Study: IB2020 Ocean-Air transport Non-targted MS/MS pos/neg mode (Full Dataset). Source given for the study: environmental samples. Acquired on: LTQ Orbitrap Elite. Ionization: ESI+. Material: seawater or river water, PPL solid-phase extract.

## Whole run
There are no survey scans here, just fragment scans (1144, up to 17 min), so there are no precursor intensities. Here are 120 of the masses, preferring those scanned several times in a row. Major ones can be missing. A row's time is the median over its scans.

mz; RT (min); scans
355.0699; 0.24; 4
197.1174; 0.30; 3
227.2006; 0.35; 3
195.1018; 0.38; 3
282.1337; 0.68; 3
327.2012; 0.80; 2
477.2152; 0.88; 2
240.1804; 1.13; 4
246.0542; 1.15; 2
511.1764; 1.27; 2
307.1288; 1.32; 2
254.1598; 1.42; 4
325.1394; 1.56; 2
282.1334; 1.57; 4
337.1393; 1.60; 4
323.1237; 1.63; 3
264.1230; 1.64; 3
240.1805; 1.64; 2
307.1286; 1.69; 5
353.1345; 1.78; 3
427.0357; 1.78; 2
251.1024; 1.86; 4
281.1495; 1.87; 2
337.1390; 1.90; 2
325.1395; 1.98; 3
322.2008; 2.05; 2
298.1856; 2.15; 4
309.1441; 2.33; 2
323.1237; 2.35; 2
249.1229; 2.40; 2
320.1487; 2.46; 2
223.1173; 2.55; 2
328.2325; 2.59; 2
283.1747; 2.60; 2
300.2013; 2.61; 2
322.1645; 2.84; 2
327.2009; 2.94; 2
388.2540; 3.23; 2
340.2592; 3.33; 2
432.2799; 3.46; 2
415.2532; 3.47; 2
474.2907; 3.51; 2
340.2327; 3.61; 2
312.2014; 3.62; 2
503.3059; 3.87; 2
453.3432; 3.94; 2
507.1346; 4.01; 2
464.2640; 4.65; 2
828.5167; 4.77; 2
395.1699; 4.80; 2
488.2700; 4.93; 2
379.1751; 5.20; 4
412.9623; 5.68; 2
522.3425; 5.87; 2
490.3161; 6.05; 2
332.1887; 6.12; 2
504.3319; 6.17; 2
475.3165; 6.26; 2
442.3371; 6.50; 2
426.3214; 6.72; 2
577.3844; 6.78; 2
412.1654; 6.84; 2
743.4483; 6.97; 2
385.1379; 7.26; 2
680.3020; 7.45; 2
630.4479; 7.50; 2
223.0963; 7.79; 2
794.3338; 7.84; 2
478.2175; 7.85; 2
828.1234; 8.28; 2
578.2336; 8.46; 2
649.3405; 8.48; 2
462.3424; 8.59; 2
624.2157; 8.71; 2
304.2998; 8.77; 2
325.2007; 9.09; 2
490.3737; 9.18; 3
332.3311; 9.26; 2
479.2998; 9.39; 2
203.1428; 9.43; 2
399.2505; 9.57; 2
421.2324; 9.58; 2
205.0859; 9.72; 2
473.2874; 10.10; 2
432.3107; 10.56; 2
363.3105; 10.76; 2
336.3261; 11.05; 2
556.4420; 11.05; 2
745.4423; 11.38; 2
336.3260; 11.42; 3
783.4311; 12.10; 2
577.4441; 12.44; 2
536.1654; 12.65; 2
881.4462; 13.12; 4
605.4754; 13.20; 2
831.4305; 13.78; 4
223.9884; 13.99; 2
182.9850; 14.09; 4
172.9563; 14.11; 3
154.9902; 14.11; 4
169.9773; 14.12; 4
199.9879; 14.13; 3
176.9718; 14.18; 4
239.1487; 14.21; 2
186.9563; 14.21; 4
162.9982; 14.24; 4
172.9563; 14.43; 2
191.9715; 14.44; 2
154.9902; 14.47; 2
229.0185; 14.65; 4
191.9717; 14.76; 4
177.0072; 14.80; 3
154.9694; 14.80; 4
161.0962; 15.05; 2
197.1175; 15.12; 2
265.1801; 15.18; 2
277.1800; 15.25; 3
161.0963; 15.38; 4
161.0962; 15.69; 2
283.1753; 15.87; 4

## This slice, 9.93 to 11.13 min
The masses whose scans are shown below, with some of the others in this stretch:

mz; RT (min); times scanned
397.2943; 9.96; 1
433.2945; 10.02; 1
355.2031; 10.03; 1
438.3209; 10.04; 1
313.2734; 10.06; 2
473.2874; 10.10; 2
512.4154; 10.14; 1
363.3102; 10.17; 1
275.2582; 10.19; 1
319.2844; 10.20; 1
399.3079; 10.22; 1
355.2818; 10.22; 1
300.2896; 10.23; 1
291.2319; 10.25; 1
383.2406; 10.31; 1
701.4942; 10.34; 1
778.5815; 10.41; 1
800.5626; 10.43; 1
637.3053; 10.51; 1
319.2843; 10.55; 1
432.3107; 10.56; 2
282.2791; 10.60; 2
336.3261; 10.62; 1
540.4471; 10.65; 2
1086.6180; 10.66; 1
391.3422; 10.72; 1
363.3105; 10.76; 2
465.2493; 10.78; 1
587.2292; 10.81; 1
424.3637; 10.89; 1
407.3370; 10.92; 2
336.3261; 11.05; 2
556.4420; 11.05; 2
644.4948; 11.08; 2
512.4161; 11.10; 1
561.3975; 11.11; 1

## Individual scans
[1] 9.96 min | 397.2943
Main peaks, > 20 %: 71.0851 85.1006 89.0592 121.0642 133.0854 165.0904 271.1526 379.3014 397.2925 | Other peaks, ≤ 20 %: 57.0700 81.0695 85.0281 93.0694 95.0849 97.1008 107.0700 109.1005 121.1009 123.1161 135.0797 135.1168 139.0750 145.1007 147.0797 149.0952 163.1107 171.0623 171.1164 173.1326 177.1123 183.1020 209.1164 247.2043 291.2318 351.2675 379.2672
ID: Ion C23H41O5+, likely [M+H]+ of C23H40O5; structure open.
Structure candidates for C23H40O5 [M+H]+, most likely first:
  CCCCCCC(C)(C)c1ccc(OCCOCCOCCOCCO)cc1: 0.17
  nonoxynol 4, CCCCCCCCCc1ccc(OCCOCCOCCOCCO)cc1: 0.15
  not listed: 0.68
Fragment ions:
  397.2925 = C23H41O5+ (precursor)
  271.1526 = C14H23O5+ loss of C9H18
  247.2043 = C17H27O+ loss of C6H14O4
  209.1164 = C12H17O3+ loss of C11H24O2
  173.1326 = C13H17+
  171.1164 = C13H15+
  165.0904 = C10H13O2+
  163.1107 = C11H15O+
  149.0952 = C10H13O+
  147.0797 = C10H11O+
  145.1007 = C11H13+
  139.0750 = C8H11O2+
  135.1168 = C10H15+
  135.0797 = C9H11O+
  123.1161 = C9H15+
  121.1009 = C9H13+
  121.0642 = C8H9O+
  109.1005 = C8H13+
  107.0700 = C4H11O3+
  97.1008 = C7H13+
  95.0849 = C7H11+
  93.0694 = C7H9+
  85.1006 = C6H13+
  85.0281 = C4H5O2+
  81.0695 = C6H9+
  71.0851 = C5H11+
  57.0700 = C4H9+

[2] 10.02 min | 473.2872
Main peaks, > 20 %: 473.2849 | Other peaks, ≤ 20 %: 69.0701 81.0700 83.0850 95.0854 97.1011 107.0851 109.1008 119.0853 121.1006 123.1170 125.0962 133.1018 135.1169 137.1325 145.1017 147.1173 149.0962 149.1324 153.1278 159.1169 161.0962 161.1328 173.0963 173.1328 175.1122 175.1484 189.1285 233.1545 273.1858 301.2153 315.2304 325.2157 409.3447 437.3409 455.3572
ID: Ion C26H42NaO6+, likely [M+Na]+ of C26H42O6; structure open.
Fragment ions:
  473.2849 = C26H42NaO6+ (precursor)
  315.2304 = C21H31O2+ loss of C5H11NaO4
  301.2153 = C20H29O2+ loss of C6H13NaO4
  175.1484 = C13H19+
  173.1328 = C13H17+
  173.0963 = C12H13O+
  161.1328 = C12H17+
  161.0962 = C11H13O+
  159.1169 = C12H15+
  149.1324 = C11H17+
  149.0962 = C10H13O+
  137.1325 = C10H17+
  135.1169 = C10H15+
  125.0962 = C8H13O+
  123.1170 = C9H15+
  121.1006 = C9H13+
  119.0853 = C9H11+
  109.1008 = C8H13+
  107.0851 = C8H11+
  97.1011 = C7H13+
  95.0854 = C7H11+
  83.0850 = C6H11+
  81.0700 = C6H9+
  69.0701 = C5H9+

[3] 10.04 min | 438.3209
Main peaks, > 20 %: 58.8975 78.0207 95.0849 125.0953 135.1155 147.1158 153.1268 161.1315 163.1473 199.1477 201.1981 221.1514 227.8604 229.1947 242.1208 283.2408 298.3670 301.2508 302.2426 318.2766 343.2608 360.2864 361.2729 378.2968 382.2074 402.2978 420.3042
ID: Composition C25H44NO5+; not identified further.
Fragment ions:
  402.2978 = C25H40NO3+ loss of 2 H2O
  361.2729 = C23H37O3+ loss of C2H7NO2
  301.2508 = C21H33O+ loss of C4H11NO4
  229.1947 = C17H25+
  199.1477 = C15H19+
  163.1473 = C12H19+
  161.1315 = C12H17+
  153.1268 = C10H17O+
  147.1158 = C11H15+
  135.1155 = C10H15+
  125.0953 = C8H13O+
  95.0849 = C7H11+

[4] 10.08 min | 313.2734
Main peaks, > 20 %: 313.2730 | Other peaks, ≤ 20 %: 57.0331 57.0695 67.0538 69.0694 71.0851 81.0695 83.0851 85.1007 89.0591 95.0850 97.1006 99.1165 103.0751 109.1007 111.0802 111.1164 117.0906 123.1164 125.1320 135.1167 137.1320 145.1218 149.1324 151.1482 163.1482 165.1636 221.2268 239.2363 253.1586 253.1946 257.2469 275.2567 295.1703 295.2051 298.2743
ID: Composition C19H37O3+; not identified further. Class: Glycerolipids.
Fragment ions:
  313.2730 = C19H37O3+ (precursor)
  275.2567 = C16H35O3+ loss of C3H2
  257.2469 = C16H33O2+ loss of C3H4O
  239.2363 = C16H31O+ loss of C3H6O2
  165.1636 = C12H21+ loss of C7H16O3
  163.1482 = C12H19+
  151.1482 = C11H19+ loss of C8H18O3
  149.1324 = C11H17+
  145.1218 = C8H17O2+ loss of C11H20O
  137.1320 = C10H17+ loss of C9H20O3
  135.1167 = C10H15+
  125.1320 = C9H17+ loss of C10H20O3
  123.1164 = C9H15+ loss of C10H22O3
  117.0906 = C6H13O2+ loss of C13H24O
  111.1164 = C8H15+
  111.0802 = C7H11O+
  109.1007 = C8H13+
  103.0751 = C5H11O2+
  99.1165 = C7H15+
  97.1006 = C7H13+
  95.0850 = C7H11+
  85.1007 = C6H13+
  83.0851 = C6H11+
  81.0695 = C6H9+
  71.0851 = C5H11+
  69.0694 = C5H9+
  67.0538 = C5H7+
  57.0695 = C4H9+
  57.0331 = C3H5O+

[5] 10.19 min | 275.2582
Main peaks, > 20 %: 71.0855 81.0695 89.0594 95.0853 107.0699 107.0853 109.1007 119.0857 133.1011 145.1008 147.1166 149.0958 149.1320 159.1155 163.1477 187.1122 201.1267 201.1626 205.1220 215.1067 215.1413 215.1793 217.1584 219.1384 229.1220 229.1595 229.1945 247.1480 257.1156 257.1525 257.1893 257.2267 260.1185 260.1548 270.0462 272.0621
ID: Composition C16H35O3+; not identified further. This scan alone may not settle the call.

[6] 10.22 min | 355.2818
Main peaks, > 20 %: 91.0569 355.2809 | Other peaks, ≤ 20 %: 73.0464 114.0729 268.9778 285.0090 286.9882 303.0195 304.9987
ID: Composition C19H40NaO4+; not identified further. Another ion of the same compound would help confirm this.

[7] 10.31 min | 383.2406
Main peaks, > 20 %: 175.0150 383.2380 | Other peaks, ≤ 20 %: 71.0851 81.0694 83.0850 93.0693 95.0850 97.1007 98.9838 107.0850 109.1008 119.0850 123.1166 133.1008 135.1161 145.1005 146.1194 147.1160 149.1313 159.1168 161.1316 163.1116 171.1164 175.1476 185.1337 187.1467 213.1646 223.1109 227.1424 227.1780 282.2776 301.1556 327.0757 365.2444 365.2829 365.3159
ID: By mass alone: 171.1164 C13H15+, 161.1316 C12H17+, 147.1160 C11H15+, 145.1005 C11H13+, 135.1161 C10H15+, 133.1008 C10H13+, 123.1166 C9H15+, 119.0850 C9H11+, 109.1008 C8H13+, 107.0850 C8H11+, 97.1007 C7H13+, 95.0850 C7H11+, 93.0693 C7H9+, 83.0850 C6H11+, 81.0694 C6H9+, 71.0851 C5H11+. Formula: undetermined. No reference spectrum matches.

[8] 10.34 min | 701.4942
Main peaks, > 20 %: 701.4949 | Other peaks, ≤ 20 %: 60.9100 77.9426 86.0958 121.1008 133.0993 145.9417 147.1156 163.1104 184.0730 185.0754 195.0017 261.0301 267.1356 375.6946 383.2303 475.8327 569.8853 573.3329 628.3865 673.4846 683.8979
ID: Ion formula probably C38H71NO8P+. What was isolated is the M+1 isotope of that ion.

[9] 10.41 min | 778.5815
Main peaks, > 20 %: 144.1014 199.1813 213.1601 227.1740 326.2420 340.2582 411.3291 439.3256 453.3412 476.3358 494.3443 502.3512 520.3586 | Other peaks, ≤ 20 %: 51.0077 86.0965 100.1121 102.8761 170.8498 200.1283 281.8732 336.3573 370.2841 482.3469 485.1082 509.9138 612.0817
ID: By mass alone: 144.1014 C7H14NO2+, 100.1121 C6H14N+, 86.0965 C5H12N+. Formula: undetermined. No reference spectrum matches.

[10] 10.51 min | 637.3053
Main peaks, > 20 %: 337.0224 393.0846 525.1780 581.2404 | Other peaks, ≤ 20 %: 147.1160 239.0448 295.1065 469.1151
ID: Tentatively CC(C)(C)c1ccc(OP2(=O)OCC3(CO2)COP(=O)(Oc2ccc(C(C)(C)C)cc2C(C)(C)C)OC3)c(C(C)(C)C)c1 (C33H50O8P2, [M+H]+). This scan alone may not settle the call.
Structure candidates for C33H50O8P2 [M+H]+, most likely first:
  CC(C)(C)c1ccc(OP2(=O)OCC3(CO2)COP(=O)(Oc2ccc(C(C)(C)C)cc2C(C)(C)C)OC3)c(C(C)(C)C)c1: 0.60
  not listed: 0.40
Fragment ions:
  581.2404 = C29H43O8P2+ loss of C4H8
  525.1780 = C25H35O8P2+ loss of C8H16
  469.1151 = C21H27O8P2+ loss of C12H24
  393.0846 = C15H23O8P2+
  337.0224 = C11H15O8P2+
  295.1065 = C8H25O7P2+
  147.1160 = C11H15+

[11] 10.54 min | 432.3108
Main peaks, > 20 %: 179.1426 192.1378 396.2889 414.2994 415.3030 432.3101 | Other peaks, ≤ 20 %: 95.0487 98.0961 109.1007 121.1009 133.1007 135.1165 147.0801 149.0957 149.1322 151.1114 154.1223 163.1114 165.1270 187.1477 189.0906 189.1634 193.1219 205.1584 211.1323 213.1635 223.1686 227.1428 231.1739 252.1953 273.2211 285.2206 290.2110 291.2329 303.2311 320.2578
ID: Composition C26H42NO4+; not identified further.
Fragment ions:
  432.3101 = C26H42NO4+ (precursor)
  414.2994 = C26H40NO3+ loss of H2O
  396.2889 = C26H38NO2+ loss of 2 H2O
  320.2578 = C20H34NO2+ loss of C6H8O2
  303.2311 = C20H31O2+ loss of C6H11NO2
  290.2110 = C18H28NO2+ loss of C8H14O2
  285.2206 = C20H29O+ loss of C6H13NO3
  273.2211 = C19H29O+ loss of C7H13NO3
  252.1953 = C15H26NO2+ loss of C11H16O2
  231.1739 = C16H23O+
  227.1428 = C16H19O+
  223.1686 = C14H23O2+
  213.1635 = C16H21+
  211.1323 = C12H19O3+
  205.1584 = C14H21O+
  193.1219 = C12H17O2+
  192.1378 = C12H18NO+
  189.1634 = C14H21+
  189.0906 = C12H13O2+
  187.1477 = C14H19+
  179.1426 = C12H19O+
  165.1270 = C11H17O+
  163.1114 = C11H15O+
  154.1223 = C9H16NO+
  151.1114 = C10H15O+
  149.1322 = C11H17+
  149.0957 = C10H13O+
  147.0801 = C10H11O+
  135.1165 = C10H15+
  133.1007 = C10H13+
  121.1009 = C9H13+
  109.1007 = C8H13+
  98.0961 = C6H12N+
  95.0487 = C6H7O+

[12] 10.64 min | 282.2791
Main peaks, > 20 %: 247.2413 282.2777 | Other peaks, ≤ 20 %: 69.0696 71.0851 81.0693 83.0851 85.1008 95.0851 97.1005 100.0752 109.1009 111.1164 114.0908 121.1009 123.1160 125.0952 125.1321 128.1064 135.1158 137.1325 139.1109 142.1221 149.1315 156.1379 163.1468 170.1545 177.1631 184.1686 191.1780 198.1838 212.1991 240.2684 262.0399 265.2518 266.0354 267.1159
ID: Composition C18H36NO+; not identified further. Class: Fatty Acyls.
Fragment ions:
  282.2777 = C18H36NO+ (precursor)
  265.2518 = C18H33O+ loss of NH3
  247.2413 = C18H31+ loss of H2O + NH3
  240.2684 = C16H34N+ loss of C2H2O
  212.1991 = C13H26NO+ loss of C5H10
  198.1838 = C12H24NO+ loss of C6H12
  184.1686 = C11H22NO+ loss of C7H14
  156.1379 = C9H18NO+ loss of C9H18
  149.1315 = C11H17+
  142.1221 = C8H16NO+ loss of C10H20
  139.1109 = C9H15O+ loss of C9H21N
  137.1325 = C10H17+ loss of C8H19NO
  135.1158 = C10H15+
  128.1064 = C7H14NO+ loss of C11H22
  125.1321 = C9H17+ loss of C9H19NO
  125.0952 = C8H13O+ loss of C10H23N
  123.1160 = C9H15+ loss of C9H21NO
  121.1009 = C9H13+
  114.0908 = C6H12NO+ loss of C12H24
  111.1164 = C8H15+ loss of C10H21NO
  109.1009 = C8H13+ loss of C10H23NO
  100.0752 = C5H10NO+ loss of C13H26
  97.1005 = C7H13+ loss of C11H23NO
  95.0851 = C7H11+ loss of C11H25NO
  85.1008 = C6H13+ loss of C12H23NO
  83.0851 = C6H11+ loss of C12H25NO
  81.0693 = C6H9+
  71.0851 = C5H11+
  69.0696 = C5H9+

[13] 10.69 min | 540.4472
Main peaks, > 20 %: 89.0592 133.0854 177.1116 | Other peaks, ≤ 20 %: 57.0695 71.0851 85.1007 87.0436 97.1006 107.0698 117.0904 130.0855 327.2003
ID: Ion C28H62NO8+, likely [M+NH4]+ of C28H58O8; structure open. Class: Organooxygen compounds.
Structure candidates for C28H58O8 [M+NH4]+, most likely first:
  CCCCCCCCCCCCCCOCCOCCOCCOCCOCCOCCOCCO: 0.53
  not listed: 0.47
Fragment ions:
  327.2003 = C14H31O8+
  117.0904 = C6H13O2+
  107.0698 = C4H11O3+
  97.1006 = C7H13+
  87.0436 = C4H7O2+
  85.1007 = C6H13+
  71.0851 = C5H11+
  57.0695 = C4H9+

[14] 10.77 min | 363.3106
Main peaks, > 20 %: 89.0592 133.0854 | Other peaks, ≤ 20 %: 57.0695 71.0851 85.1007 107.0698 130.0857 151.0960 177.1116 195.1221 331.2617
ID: Level 3: C20H42O5 | [M+H]+ | 3,6,9,12-Tetraoxatetracosan-1-ol or isomer | CCCCCCCCCCCCOCCOCCOCCOCCO Chain, branch and double-bond positions are not determined.
Fragment ions:
  195.1221 = C8H19O5+ loss of C12H24
  151.0960 = C6H15O4+
  107.0698 = C4H11O3+
  85.1007 = C6H13+
  71.0851 = C5H11+
  57.0695 = C4H9+

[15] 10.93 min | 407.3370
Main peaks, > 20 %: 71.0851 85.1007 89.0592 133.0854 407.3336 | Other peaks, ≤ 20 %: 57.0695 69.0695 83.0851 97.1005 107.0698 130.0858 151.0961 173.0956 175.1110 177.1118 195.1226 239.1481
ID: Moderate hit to Laureth-5, CCCCCCCCCCCCOCCOCCOCCOCCOCCO; C22H46O6 as [M+H]+. The formula is firmer than the structure. The spectrum does not place double bonds or branches.
Fragment ions:
  407.3336 = C22H47O6+ (precursor)
  239.1481 = C10H23O6+ loss of C12H24
  195.1226 = C8H19O5+
  151.0961 = C6H15O4+
  97.1005 = C7H13+
  85.1007 = C6H13+
  83.0851 = C6H11+
  71.0851 = C5H11+
  69.0695 = C5H9+
  57.0695 = C4H9+

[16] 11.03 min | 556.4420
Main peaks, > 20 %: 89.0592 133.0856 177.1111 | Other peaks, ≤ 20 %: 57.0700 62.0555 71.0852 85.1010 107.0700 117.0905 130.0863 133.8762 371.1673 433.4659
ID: [M+NH4]+ of C28H58O9; probably Octaethylene glycol monododecyl ether, CCCCCCCCCCCCOCCOCCOCCOCCOCCOCCOCCOCCO or a near isomer. Class: Organooxygen compounds.
Fragment ions:
  177.1111 = C8H17O4+
  133.0856 = C6H13O3+
  117.0905 = C6H13O2+
  107.0700 = C4H11O3+
  89.0592 = C4H9O2+
  85.1010 = C6H13+
  71.0852 = C5H11+
  57.0700 = C4H9+

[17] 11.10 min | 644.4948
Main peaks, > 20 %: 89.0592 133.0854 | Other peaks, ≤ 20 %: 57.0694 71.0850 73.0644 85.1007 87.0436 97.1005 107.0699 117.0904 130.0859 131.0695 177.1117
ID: [M+NH4]+ of C32H66O11; a weak lead is CCCCCCCCCCCCOCCOCCOCCOCCOCCOCCOCCOCCOCCOCCO or something close to it. Class: Organooxygen compounds.
Fragment ions:
  177.1117 = C8H17O4+
  133.0854 = C6H13O3+
  131.0695 = C6H11O3+
  117.0904 = C6H13O2+
  107.0699 = C4H11O3+
  97.1005 = C7H13+
  89.0592 = C4H9O2+
  87.0436 = C4H7O2+
  85.1007 = C6H13+
  73.0644 = C4H9O+
  71.0850 = C5H11+
  57.0694 = C4H9+

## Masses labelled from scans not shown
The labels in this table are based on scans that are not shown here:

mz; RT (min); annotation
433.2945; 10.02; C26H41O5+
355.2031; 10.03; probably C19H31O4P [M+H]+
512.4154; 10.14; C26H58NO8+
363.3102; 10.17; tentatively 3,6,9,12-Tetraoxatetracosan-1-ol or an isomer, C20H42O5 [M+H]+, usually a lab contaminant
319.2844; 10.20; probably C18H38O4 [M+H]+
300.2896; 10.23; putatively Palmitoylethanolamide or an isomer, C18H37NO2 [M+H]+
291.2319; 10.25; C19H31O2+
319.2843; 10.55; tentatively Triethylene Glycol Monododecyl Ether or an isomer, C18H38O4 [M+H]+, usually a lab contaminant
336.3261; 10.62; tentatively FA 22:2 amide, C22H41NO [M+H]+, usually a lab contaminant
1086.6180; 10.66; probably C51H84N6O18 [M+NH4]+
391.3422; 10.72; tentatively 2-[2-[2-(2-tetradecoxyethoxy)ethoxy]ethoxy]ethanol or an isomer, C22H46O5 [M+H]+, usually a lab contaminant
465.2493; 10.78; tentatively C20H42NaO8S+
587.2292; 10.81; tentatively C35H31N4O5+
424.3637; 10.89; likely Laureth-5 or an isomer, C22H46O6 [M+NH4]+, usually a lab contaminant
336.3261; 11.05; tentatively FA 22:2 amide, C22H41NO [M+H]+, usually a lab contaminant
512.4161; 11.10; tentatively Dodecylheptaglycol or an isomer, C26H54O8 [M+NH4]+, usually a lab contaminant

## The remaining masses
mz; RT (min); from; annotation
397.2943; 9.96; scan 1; probably C23H40O5 [M+H]+
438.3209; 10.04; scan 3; C25H44NO5+
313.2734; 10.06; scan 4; C19H37O3+
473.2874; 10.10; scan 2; probably C26H42O6 [M+Na]+
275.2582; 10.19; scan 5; probably C16H35O3+
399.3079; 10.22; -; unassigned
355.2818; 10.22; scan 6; probably C19H40NaO4+
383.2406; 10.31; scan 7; unassigned
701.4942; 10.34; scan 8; perhaps an isotope peak of C38H71NO8P+
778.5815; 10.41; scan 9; unassigned
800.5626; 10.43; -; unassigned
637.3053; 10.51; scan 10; tentatively CC(C)(C)c1ccc(OP2(=O)OCC3(CO2)COP(=O)(Oc2ccc(C(C)(C)C)cc2C(C)(C)C)OC3)c(C(C)(C)C)c1, C33H50O8P2 [M+H]+, usually a lab contaminant
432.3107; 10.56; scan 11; C26H42NO4+
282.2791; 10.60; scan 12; C18H36NO+
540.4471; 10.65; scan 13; probably C28H58O8 [M+NH4]+
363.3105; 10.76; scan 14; tentatively 3,6,9,12-Tetraoxatetracosan-1-ol or an isomer, C20H42O5 [M+H]+, usually a lab contaminant
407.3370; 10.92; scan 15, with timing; probably [M+H]+ of the molecule that gives 424.3637 (likely Laureth-5 or an isomer), usually a lab contaminant
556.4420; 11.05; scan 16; likely Octaethylene glycol monododecyl ether or an isomer, C28H58O9 [M+NH4]+, usually a lab contaminant
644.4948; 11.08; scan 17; tentatively CCCCCCCCCCCCOCCOCCOCCOCCOCCOCCOCCOCCOCCOCCO or an isomer, C32H66O11 [M+NH4]+, usually a lab contaminant
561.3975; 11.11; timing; probably [M+Na]+ of the molecule that gives 556.4420 (likely Octaethylene glycol monododecyl ether or an isomer), usually a lab contaminant

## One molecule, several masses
- At 10.89 min, 2 masses probably come from one molecule, likely Laureth-5 or an isomer (C22H46O6), usually a lab contaminant: 424.3637 [M+NH4]+ and 407.3370 [M+H]+.
- At 11.05 min, 2 masses probably come from one molecule, likely Octaethylene glycol monododecyl ether or an isomer (C28H58O9), usually a lab contaminant: 556.4420 [M+NH4]+ and 561.3975 [M+Na]+.